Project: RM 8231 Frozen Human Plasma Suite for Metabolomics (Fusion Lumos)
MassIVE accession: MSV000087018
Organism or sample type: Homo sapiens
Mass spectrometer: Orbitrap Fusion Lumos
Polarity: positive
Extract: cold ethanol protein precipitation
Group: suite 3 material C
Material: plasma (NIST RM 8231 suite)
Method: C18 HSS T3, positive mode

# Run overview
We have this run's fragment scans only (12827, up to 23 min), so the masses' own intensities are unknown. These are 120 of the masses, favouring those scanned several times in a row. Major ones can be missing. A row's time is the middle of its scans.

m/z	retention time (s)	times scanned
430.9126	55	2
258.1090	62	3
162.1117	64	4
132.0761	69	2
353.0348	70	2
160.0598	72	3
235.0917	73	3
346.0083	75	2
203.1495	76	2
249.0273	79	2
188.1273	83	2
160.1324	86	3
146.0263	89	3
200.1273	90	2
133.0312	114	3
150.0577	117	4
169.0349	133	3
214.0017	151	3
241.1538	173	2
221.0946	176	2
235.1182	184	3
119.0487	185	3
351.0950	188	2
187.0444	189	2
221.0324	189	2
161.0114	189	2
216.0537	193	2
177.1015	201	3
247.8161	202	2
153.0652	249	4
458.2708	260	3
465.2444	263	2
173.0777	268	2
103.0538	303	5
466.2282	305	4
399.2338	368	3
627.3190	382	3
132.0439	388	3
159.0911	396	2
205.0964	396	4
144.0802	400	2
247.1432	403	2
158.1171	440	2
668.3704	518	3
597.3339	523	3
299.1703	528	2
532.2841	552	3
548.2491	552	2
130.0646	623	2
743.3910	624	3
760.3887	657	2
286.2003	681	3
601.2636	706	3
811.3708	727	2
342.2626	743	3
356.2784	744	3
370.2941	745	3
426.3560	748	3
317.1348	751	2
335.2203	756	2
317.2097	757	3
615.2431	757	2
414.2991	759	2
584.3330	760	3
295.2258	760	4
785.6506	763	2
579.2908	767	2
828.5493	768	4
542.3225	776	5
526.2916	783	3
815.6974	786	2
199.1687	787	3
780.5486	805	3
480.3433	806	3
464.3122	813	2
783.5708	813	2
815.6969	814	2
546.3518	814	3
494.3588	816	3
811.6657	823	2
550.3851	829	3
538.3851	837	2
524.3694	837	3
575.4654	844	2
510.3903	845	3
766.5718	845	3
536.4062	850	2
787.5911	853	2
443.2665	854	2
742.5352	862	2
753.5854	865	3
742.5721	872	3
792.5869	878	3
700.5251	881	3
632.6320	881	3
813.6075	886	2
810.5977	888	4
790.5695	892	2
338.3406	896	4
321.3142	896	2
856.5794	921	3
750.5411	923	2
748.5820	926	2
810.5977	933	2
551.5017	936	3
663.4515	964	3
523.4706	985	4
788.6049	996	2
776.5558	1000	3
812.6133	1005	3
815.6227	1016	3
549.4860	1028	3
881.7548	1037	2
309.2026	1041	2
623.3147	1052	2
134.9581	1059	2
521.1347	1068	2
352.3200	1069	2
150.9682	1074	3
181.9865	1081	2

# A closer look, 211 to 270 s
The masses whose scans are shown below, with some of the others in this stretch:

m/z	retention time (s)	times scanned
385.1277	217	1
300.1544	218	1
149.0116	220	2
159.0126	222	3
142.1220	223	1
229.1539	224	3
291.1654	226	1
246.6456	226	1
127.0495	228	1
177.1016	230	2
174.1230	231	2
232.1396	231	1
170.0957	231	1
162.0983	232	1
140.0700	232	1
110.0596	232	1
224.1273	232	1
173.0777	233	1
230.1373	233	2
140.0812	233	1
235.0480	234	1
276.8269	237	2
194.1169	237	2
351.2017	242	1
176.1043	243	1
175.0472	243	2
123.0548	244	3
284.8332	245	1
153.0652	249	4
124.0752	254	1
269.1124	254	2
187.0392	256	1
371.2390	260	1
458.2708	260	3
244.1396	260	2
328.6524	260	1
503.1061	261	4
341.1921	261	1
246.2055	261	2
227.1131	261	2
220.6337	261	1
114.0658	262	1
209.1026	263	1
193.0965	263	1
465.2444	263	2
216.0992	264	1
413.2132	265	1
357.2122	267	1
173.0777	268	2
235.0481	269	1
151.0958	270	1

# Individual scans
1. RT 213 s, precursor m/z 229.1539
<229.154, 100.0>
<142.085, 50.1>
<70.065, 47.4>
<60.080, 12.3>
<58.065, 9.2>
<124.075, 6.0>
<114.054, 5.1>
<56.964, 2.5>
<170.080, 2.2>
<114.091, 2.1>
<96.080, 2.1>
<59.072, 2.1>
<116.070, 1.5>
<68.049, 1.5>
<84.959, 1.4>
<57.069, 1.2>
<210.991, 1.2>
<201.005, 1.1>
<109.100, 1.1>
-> Tentatively Tmap, CC(C(=O)N1CCCC1C(=O)[O-])[N+](C)(C)C (C11H21N2O3, [M]+). (p = 0.69).
Peak formulas, by exact mass:
  m/z 229.154 precursor
  m/z 170.080 C8H12NO3+
  m/z 142.085 C7H12NO2+
  m/z 124.075 C7H10NO+
  m/z 114.091 C6H12NO+
  m/z 114.054 C5H8NO2+
  m/z 96.080 C6H10N+
  m/z 70.065 C4H8N+
  m/z 60.080 C3H10N+
  m/z 58.065 C3H8N+
Structure candidates for C11H20N2O3 [M]+, most likely first:
  69% Tmap, CC(C(=O)N1CCCC1C(=O)[O-])[N+](C)(C)C
  31% not listed

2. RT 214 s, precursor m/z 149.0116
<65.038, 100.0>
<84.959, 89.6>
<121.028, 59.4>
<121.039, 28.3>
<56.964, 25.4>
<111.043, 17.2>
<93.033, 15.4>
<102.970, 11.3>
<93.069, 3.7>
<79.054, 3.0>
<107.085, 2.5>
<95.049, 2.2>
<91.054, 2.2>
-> Mass differences fit C2H6O to 102.970.

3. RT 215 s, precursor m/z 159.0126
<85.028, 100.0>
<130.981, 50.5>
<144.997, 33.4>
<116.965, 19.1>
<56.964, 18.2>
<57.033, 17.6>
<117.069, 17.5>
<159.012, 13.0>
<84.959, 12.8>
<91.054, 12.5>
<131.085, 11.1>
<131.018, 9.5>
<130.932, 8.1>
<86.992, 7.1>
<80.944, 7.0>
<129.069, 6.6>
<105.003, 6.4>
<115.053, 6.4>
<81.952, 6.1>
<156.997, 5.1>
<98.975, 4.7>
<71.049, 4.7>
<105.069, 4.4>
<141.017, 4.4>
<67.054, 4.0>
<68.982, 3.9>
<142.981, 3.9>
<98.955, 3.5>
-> Mass differences fit C2H4 to 130.981, C3H6 to 116.965. Low-mass fragments fit 57.033 C3H5O+.

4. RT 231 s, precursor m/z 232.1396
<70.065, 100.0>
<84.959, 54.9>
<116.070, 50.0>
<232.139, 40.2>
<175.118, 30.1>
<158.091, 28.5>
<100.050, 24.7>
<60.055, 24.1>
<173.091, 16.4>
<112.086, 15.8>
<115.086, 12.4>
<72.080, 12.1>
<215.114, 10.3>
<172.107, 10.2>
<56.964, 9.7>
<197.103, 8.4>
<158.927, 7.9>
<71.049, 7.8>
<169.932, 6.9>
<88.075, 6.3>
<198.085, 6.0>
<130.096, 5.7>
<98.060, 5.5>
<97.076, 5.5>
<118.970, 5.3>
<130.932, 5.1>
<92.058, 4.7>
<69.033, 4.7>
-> [M+H]+ of C8H17N5O3; a weak lead is Gly-Arg, N=C(N)NCCCC(NC(=O)CN)C(=O)O or something close to it. (p = 0.63). Likely class: Carboxylic acids and derivatives.
Peak formulas, by exact mass:
  m/z 232.139 precursor
  m/z 175.118 C6H15N4O2+
  m/z 173.091 C7H13N2O3+
  m/z 172.107 C7H14N3O2+
  m/z 158.091 C6H12N3O2+
  m/z 130.096 C5H12N3O+
  m/z 116.070 C5H10NO2+
  m/z 115.086 C5H11N2O+
  m/z 112.086 C5H10N3+
  m/z 100.050 C3H6N3O+
  m/z 98.060 C5H8NO+
  m/z 97.076 C5H9N2+
  m/z 88.075 C4H10NO+
  m/z 72.080 C4H10N+
  m/z 71.049 C4H7O+
  m/z 70.065 C4H8N+
  m/z 69.033 C4H5O+

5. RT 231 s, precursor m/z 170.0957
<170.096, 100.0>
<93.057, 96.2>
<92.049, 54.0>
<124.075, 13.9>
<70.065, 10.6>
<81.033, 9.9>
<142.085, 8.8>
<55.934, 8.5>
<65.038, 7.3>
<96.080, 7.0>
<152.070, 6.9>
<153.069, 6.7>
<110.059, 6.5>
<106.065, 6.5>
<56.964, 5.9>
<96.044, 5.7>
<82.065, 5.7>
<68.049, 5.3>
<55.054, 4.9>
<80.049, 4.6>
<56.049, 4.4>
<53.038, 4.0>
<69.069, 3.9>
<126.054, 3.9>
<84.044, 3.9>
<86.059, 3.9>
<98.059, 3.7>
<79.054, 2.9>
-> The ion is C12H12N+. (p = 1.00). Likely class: Benzene and substituted derivatives.
Peak formulas, by exact mass:
  m/z 170.096 precursor
  m/z 153.069 C12H9+
  m/z 106.065 C7H8N+
  m/z 93.057 C6H7N+•
  m/z 92.049 C6H6N+
  m/z 82.065 C5H8N+
  m/z 80.049 C5H6N+
  m/z 70.065 C4H8N+
  m/z 68.049 C4H6N+
  m/z 65.038 C5H5+
  m/z 56.049 C3H6N+
  m/z 55.054 C4H7+
  m/z 53.038 C4H5+

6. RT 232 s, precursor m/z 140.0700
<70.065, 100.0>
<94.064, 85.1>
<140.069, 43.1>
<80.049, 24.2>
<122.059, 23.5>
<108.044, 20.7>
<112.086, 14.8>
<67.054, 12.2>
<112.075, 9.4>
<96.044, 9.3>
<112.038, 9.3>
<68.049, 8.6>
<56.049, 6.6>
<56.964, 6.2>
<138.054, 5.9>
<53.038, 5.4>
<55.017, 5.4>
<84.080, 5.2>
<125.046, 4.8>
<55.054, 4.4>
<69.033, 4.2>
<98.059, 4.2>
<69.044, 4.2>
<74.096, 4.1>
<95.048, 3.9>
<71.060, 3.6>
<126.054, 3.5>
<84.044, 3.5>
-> Ion C7H10NO2+, likely [M+H]+ of C7H9NO2; structure open. (p = 0.73).
Peak formulas, by exact mass:
  m/z 140.069 precursor
  m/z 122.059 C7H8NO+
  m/z 112.075 C6H10NO+
  m/z 112.038 C5H6NO2+
  m/z 108.044 C6H6NO+
  m/z 98.059 C5H8NO+
  m/z 96.044 C5H6NO+
  m/z 94.064 C6H8N+
  m/z 84.080 C5H10N+
  m/z 80.049 C5H6N+
  m/z 70.065 C4H8N+
  m/z 69.033 C4H5O+
  m/z 68.049 C4H6N+
  m/z 67.054 C5H7+
  m/z 56.049 C3H6N+
  m/z 55.054 C4H7+
  m/z 55.017 C3H3O+
  m/z 53.038 C4H5+

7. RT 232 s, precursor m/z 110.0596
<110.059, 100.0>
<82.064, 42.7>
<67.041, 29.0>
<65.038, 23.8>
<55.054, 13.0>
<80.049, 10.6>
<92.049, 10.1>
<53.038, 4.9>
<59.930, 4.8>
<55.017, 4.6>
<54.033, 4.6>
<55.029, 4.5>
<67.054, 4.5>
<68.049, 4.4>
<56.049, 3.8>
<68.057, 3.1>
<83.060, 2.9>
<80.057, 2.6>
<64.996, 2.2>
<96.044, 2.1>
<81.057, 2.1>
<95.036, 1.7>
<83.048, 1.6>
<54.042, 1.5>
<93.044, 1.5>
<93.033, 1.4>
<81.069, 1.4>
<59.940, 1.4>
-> The ion is C6H8NO+. Possibly formed in the source. (p = 1.00).
Peak formulas, by exact mass:
  m/z 110.059 precursor
  m/z 96.044 C5H6NO+
  m/z 92.049 C6H6N+
  m/z 82.064 C5H8N+
  m/z 80.049 C5H6N+
  m/z 68.049 C4H6N+
  m/z 67.054 C5H7+
  m/z 65.038 C5H5+
  m/z 56.049 C3H6N+
  m/z 55.054 C4H7+
  m/z 55.017 C3H3O+
  m/z 54.033 C3H4N+
  m/z 53.038 C4H5+

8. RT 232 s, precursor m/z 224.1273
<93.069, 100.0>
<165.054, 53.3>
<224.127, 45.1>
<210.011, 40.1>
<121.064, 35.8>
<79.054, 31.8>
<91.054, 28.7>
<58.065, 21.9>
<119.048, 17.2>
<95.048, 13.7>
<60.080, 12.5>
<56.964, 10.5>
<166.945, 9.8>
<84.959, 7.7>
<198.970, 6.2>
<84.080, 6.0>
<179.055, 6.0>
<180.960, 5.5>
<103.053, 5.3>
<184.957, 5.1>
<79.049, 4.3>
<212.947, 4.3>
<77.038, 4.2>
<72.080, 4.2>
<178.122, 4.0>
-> The ion is C12H18NO3+. (p = 1.00).
Peak formulas, by exact mass:
  m/z 224.127 precursor
  m/z 165.054 C9H9O3+
  m/z 121.064 C8H9O+
  m/z 119.048 C8H7O+
  m/z 103.053 C8H7+
  m/z 95.048 C6H7O+
  m/z 93.069 C7H9+
  m/z 91.054 C7H7+
  m/z 84.080 C5H10N+
  m/z 79.054 C6H7+
  m/z 77.038 C6H5+
  m/z 72.080 C4H10N+
  m/z 60.080 C3H10N+
  m/z 58.065 C3H8N+
Structure candidates for C12H18NO3 [M]+, most likely first:
  10% tyrosine betaine, C[N+](C)(C)C(Cc1ccc(O)cc1)C(=O)O
  5% C[N+](C)(C)CC(OC(=O)O)c1ccccc1 (in silico)
  85% not listed

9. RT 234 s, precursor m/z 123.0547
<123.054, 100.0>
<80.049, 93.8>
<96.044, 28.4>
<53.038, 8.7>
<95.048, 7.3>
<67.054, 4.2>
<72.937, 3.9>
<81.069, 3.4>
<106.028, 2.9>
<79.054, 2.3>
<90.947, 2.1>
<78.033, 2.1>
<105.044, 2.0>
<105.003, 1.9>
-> [M+H]+, C6H6N2O, NC(=O)c1cccnc1, Nicotinamide [level 2] The spectrum does not separate it from Isonicotinamide (NC(=O)c1ccncc1).
Peak formulas, by exact mass:
  m/z 123.054 precursor
  m/z 106.028 C6H4NO+
  m/z 105.044 C6H5N2+
  m/z 96.044 C5H6NO+
  m/z 80.049 C5H6N+
  m/z 78.033 C5H4N+
  m/z 53.038 C4H5+

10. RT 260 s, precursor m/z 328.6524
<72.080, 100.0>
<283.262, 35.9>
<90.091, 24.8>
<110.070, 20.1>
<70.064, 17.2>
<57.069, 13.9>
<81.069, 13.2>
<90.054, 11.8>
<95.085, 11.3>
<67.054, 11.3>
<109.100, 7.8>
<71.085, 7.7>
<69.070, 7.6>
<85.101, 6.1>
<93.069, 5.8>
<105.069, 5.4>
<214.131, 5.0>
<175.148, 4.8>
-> Low-mass fragments fit 110.070 C5H8N3+, 109.100 C8H13+, 105.069 C8H9+, 95.085 C7H11+, 93.069 C7H9+, 90.091 C4H12NO+, 90.054 C3H8NO2+, 85.101 C6H13+, 81.069 C6H9+, 72.080 C4H10N+, 71.085 C5H11+, 70.064 C4H8N+, 69.070 C5H9+, 67.054 C5H7+, 57.069 C4H9+. Often a marker: 110.070 (histidine immonium), 70.064 (proline immonium); isomers are possible.

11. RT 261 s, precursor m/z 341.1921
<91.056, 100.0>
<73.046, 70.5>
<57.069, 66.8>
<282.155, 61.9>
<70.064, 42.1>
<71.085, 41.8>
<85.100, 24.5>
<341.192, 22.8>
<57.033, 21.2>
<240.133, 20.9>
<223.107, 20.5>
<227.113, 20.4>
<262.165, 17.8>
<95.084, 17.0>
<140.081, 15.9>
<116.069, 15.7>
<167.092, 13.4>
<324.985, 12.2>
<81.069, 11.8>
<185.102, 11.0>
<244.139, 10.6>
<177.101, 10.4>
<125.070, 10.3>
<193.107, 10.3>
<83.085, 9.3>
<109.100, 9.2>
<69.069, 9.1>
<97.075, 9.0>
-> Low-mass fragments fit 167.092 C7H11N4O+, 140.081 C6H10N3O+, 125.070 C6H9N2O+, 116.069 C5H10NO2+, 109.100 C8H13+, 97.075 C5H9N2+, 95.084 C7H11+, 85.100 C6H13+, 83.085 C6H11+, 81.069 C6H9+, 71.085 C5H11+, 70.064 C4H8N+, 69.069 C5H9+, 57.069 C4H9+, 57.033 C3H5O+. Often a marker: 70.064 (proline immonium); isomers are possible.

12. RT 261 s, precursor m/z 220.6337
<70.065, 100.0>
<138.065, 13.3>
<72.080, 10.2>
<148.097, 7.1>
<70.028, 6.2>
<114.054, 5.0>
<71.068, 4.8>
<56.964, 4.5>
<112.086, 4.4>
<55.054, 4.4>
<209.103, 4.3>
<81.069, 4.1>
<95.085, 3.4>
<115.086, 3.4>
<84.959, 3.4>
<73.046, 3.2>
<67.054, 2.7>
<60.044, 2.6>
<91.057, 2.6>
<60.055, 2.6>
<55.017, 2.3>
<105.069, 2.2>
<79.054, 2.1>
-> Not annotated.

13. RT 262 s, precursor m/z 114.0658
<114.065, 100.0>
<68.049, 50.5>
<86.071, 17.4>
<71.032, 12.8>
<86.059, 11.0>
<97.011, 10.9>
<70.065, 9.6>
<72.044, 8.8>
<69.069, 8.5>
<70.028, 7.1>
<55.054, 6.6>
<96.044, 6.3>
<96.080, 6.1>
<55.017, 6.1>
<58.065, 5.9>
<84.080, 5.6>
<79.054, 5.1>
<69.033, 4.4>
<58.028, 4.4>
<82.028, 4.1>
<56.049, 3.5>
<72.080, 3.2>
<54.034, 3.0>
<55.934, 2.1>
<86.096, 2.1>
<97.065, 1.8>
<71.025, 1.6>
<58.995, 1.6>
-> Ion C4H8N3O+, likely [M+H]+ of C4H7N3O; structure open.

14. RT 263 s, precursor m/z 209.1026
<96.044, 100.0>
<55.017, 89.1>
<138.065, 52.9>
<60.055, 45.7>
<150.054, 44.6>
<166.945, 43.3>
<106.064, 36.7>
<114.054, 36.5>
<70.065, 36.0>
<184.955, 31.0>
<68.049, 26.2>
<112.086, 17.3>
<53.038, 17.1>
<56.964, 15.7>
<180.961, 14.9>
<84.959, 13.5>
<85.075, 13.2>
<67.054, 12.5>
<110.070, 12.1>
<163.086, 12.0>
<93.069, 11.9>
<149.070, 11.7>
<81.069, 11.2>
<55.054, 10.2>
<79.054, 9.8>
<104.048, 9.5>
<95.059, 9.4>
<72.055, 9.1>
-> Best ion formula, uncertain: C9H13N4O2+. (p = 0.53).
Peak formulas, by exact mass:
  m/z 150.054 C8H8NO2+
  m/z 149.070 C8H9N2O+
  m/z 138.065 C6H8N3O+
  m/z 114.054 C5H8NO2+
  m/z 112.086 C5H10N3+
  m/z 110.070 C5H8N3+
  m/z 106.064 C7H8N+
  m/z 104.048 C7H6N+
  m/z 96.044 C5H6NO+
  m/z 95.059 C5H7N2+
  m/z 93.069 C7H9+
  m/z 85.075 C4H9N2+
  m/z 81.069 C6H9+
  m/z 79.054 C6H7+
  m/z 70.065 C4H8N+
  m/z 68.049 C4H6N+
  m/z 67.054 C5H7+
  m/z 55.054 C4H7+
  m/z 55.017 C3H3O+
  m/z 53.038 C4H5+

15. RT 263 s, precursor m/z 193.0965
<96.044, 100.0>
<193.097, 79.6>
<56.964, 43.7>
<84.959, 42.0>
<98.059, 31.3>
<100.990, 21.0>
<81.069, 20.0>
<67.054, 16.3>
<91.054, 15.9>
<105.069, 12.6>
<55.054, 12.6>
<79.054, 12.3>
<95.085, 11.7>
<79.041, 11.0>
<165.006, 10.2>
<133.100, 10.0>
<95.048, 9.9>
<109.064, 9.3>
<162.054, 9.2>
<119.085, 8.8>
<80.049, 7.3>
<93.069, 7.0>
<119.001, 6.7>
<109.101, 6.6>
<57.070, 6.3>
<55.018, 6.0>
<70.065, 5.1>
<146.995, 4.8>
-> Likely cotinine N-oxide, CN1C(=O)CCC1c1ccc[n+]([O-])c1 (C10H12N2O2, [M+H]+). (p = 0.73).
Peak formulas, by exact mass:
  m/z 193.097 precursor
  m/z 162.054 C9H8NO2+
  m/z 119.085 C9H11+
  m/z 109.101 C8H13+
  m/z 109.064 C7H9O+
  m/z 105.069 C8H9+
  m/z 98.059 C5H8NO+
  m/z 96.044 C5H6NO+
  m/z 95.085 C7H11+
  m/z 95.048 C6H7O+
  m/z 93.069 C7H9+
  m/z 91.054 C7H7+
  m/z 81.069 C6H9+
  m/z 80.049 C5H6N+
  m/z 79.054 C6H7+
  m/z 79.041 C5H5N+•
  m/z 70.065 C4H8N+ pyrrolinium (proline/pyrrolidine immonium)
  m/z 67.054 C5H7+
  m/z 57.070 C4H9+
  m/z 55.054 C4H7+
  m/z 55.018 C3H3O+
Structure candidates for C10H12N2O2 [M+H]+, most likely first:
  73% cotinine N-oxide, CN1C(=O)CCC1c1ccc[n+]([O-])c1
  27% not listed

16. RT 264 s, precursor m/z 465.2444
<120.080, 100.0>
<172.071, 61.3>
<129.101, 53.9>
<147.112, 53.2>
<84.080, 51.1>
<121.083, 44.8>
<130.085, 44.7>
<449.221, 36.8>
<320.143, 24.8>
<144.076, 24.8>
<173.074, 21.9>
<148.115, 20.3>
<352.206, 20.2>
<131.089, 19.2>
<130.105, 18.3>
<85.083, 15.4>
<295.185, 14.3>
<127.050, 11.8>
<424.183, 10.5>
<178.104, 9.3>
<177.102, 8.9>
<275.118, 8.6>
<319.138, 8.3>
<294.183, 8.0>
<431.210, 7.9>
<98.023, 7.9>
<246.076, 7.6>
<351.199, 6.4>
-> Ion C21H33N6O6+, likely [M+H]+ of C21H32N6O6; structure open. (p = 0.99). Likely class: Polypeptides.
Peak formulas, by exact mass:
  m/z 319.138 C15H19N4O4+
  m/z 246.076 C14H8N5+
  m/z 177.102 C10H13N2O+
  m/z 172.071 C6H10N3O3+
  m/z 147.112 C6H15N2O2+
  m/z 144.076 C5H10N3O2+
  m/z 130.085 C6H12NO2+
  m/z 129.101 C6H13N2O+
  m/z 127.050 C5H7N2O2+
  m/z 120.080 C8H10N+
  m/z 98.023 C4H4NO2+
  m/z 84.080 C5H10N+
Structure candidates for C21H32N6O6 [M+H]+, most likely first:
  10% NCCCCC(NC(=O)C(Cc1ccccc1)NC(=O)CNC(=O)C(N)CC(N)=O)C(=O)O (in silico)
  90% not listed

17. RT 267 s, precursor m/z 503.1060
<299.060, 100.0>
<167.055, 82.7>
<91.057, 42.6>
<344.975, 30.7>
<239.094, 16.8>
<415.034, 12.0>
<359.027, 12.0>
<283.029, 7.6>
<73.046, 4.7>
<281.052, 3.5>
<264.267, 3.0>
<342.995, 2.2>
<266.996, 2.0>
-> Likely siloxane background ion. (p = 0.95)

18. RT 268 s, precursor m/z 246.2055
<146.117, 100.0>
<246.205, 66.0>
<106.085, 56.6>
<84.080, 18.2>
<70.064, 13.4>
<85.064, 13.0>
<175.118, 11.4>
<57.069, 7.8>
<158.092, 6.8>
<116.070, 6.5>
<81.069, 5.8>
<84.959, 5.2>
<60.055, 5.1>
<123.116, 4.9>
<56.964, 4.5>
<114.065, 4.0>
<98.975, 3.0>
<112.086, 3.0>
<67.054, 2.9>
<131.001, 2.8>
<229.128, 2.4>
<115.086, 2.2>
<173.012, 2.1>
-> Ion C13H28NO3+, likely [M+H]+ of C13H27NO3; structure open. (p = 0.97).
Peak formulas, by exact mass:
  m/z 246.205 precursor
  m/z 146.117 C7H16NO2+
  m/z 123.116 C9H15+
  m/z 116.070 C5H10NO2+
  m/z 106.085 C4H12NO2+
  m/z 85.064 C5H9O+
  m/z 84.080 C5H10N+
  m/z 81.069 C6H9+
  m/z 70.064 C4H8N+
  m/z 57.069 C4H9+
Structure candidates for C13H27NO3 [M+H]+, most likely first:
  13% CC(C)(O)CON1C(C)(C)CC(O)CC1(C)C
  12% CC1(C)CC(O)CC(C)(C)N1CCOCCO (in silico)
  4% CC1(C)CC(O)CC(C)(C)N1C(C)(O)CCO
  71% not listed

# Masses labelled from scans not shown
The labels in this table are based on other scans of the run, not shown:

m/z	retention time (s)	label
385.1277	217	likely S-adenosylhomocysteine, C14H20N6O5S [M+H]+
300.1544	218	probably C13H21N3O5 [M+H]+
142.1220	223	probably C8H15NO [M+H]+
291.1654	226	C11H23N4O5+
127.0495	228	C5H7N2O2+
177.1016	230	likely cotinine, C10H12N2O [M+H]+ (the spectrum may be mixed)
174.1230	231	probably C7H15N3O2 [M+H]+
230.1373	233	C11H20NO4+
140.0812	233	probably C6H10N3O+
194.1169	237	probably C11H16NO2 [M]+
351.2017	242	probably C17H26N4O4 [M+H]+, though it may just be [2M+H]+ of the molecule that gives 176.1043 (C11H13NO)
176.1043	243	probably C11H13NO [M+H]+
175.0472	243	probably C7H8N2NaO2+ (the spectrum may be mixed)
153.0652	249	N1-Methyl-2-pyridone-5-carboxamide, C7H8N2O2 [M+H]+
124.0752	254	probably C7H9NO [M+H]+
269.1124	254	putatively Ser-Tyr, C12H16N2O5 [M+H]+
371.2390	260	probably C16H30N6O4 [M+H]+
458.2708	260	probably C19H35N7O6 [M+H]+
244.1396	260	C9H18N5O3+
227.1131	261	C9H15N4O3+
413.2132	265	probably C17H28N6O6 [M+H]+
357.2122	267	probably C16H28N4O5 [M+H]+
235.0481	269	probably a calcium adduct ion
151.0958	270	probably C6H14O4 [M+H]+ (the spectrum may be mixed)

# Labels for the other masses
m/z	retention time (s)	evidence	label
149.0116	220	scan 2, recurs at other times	unknown (perhaps background, or a peak's tail)
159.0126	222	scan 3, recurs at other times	unknown (perhaps background, or a peak's tail)
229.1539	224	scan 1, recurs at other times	tentatively Tmap, C11H21N2O3 [M]+ (perhaps background, or a peak's tail)
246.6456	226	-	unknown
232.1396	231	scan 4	tentatively Gly-Arg or an isomer, C8H17N5O3 [M+H]+
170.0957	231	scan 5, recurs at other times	C12H12N+ (perhaps background, or a peak's tail)
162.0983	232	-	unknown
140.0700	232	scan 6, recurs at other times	probably C7H9NO2 [M+H]+ (perhaps background, or a peak's tail)
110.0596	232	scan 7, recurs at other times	C6H8NO+ (perhaps background, or a peak's tail)
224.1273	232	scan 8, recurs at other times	C12H18NO3+ (perhaps background, or a peak's tail)
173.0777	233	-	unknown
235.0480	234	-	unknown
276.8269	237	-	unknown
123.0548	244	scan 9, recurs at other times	putatively Nicotinamide or an isomer, C6H6N2O [M+H]+ (perhaps background, or a peak's tail)
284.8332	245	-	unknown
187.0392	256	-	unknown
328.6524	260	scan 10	unknown
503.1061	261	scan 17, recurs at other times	probably a siloxane background ion (perhaps background, or a peak's tail)
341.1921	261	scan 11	unknown
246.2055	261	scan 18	probably C13H27NO3 [M+H]+
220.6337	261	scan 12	unknown
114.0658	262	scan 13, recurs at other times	probably C4H7N3O [M+H]+ (perhaps background, or a peak's tail)
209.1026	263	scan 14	tentatively C9H13N4O2+
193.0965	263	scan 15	likely cotinine N-oxide, C10H12N2O2 [M+H]+
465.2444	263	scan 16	probably C21H32N6O6 [M+H]+
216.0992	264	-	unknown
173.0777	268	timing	probably [M+Na]+ of the molecule that gives 151.0958 (C6H14O4)

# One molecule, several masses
- At 270 s, 2 masses probably come from one molecule, C6H14O4: 151.0958 [M+H]+ and 173.0777 [M+Na]+.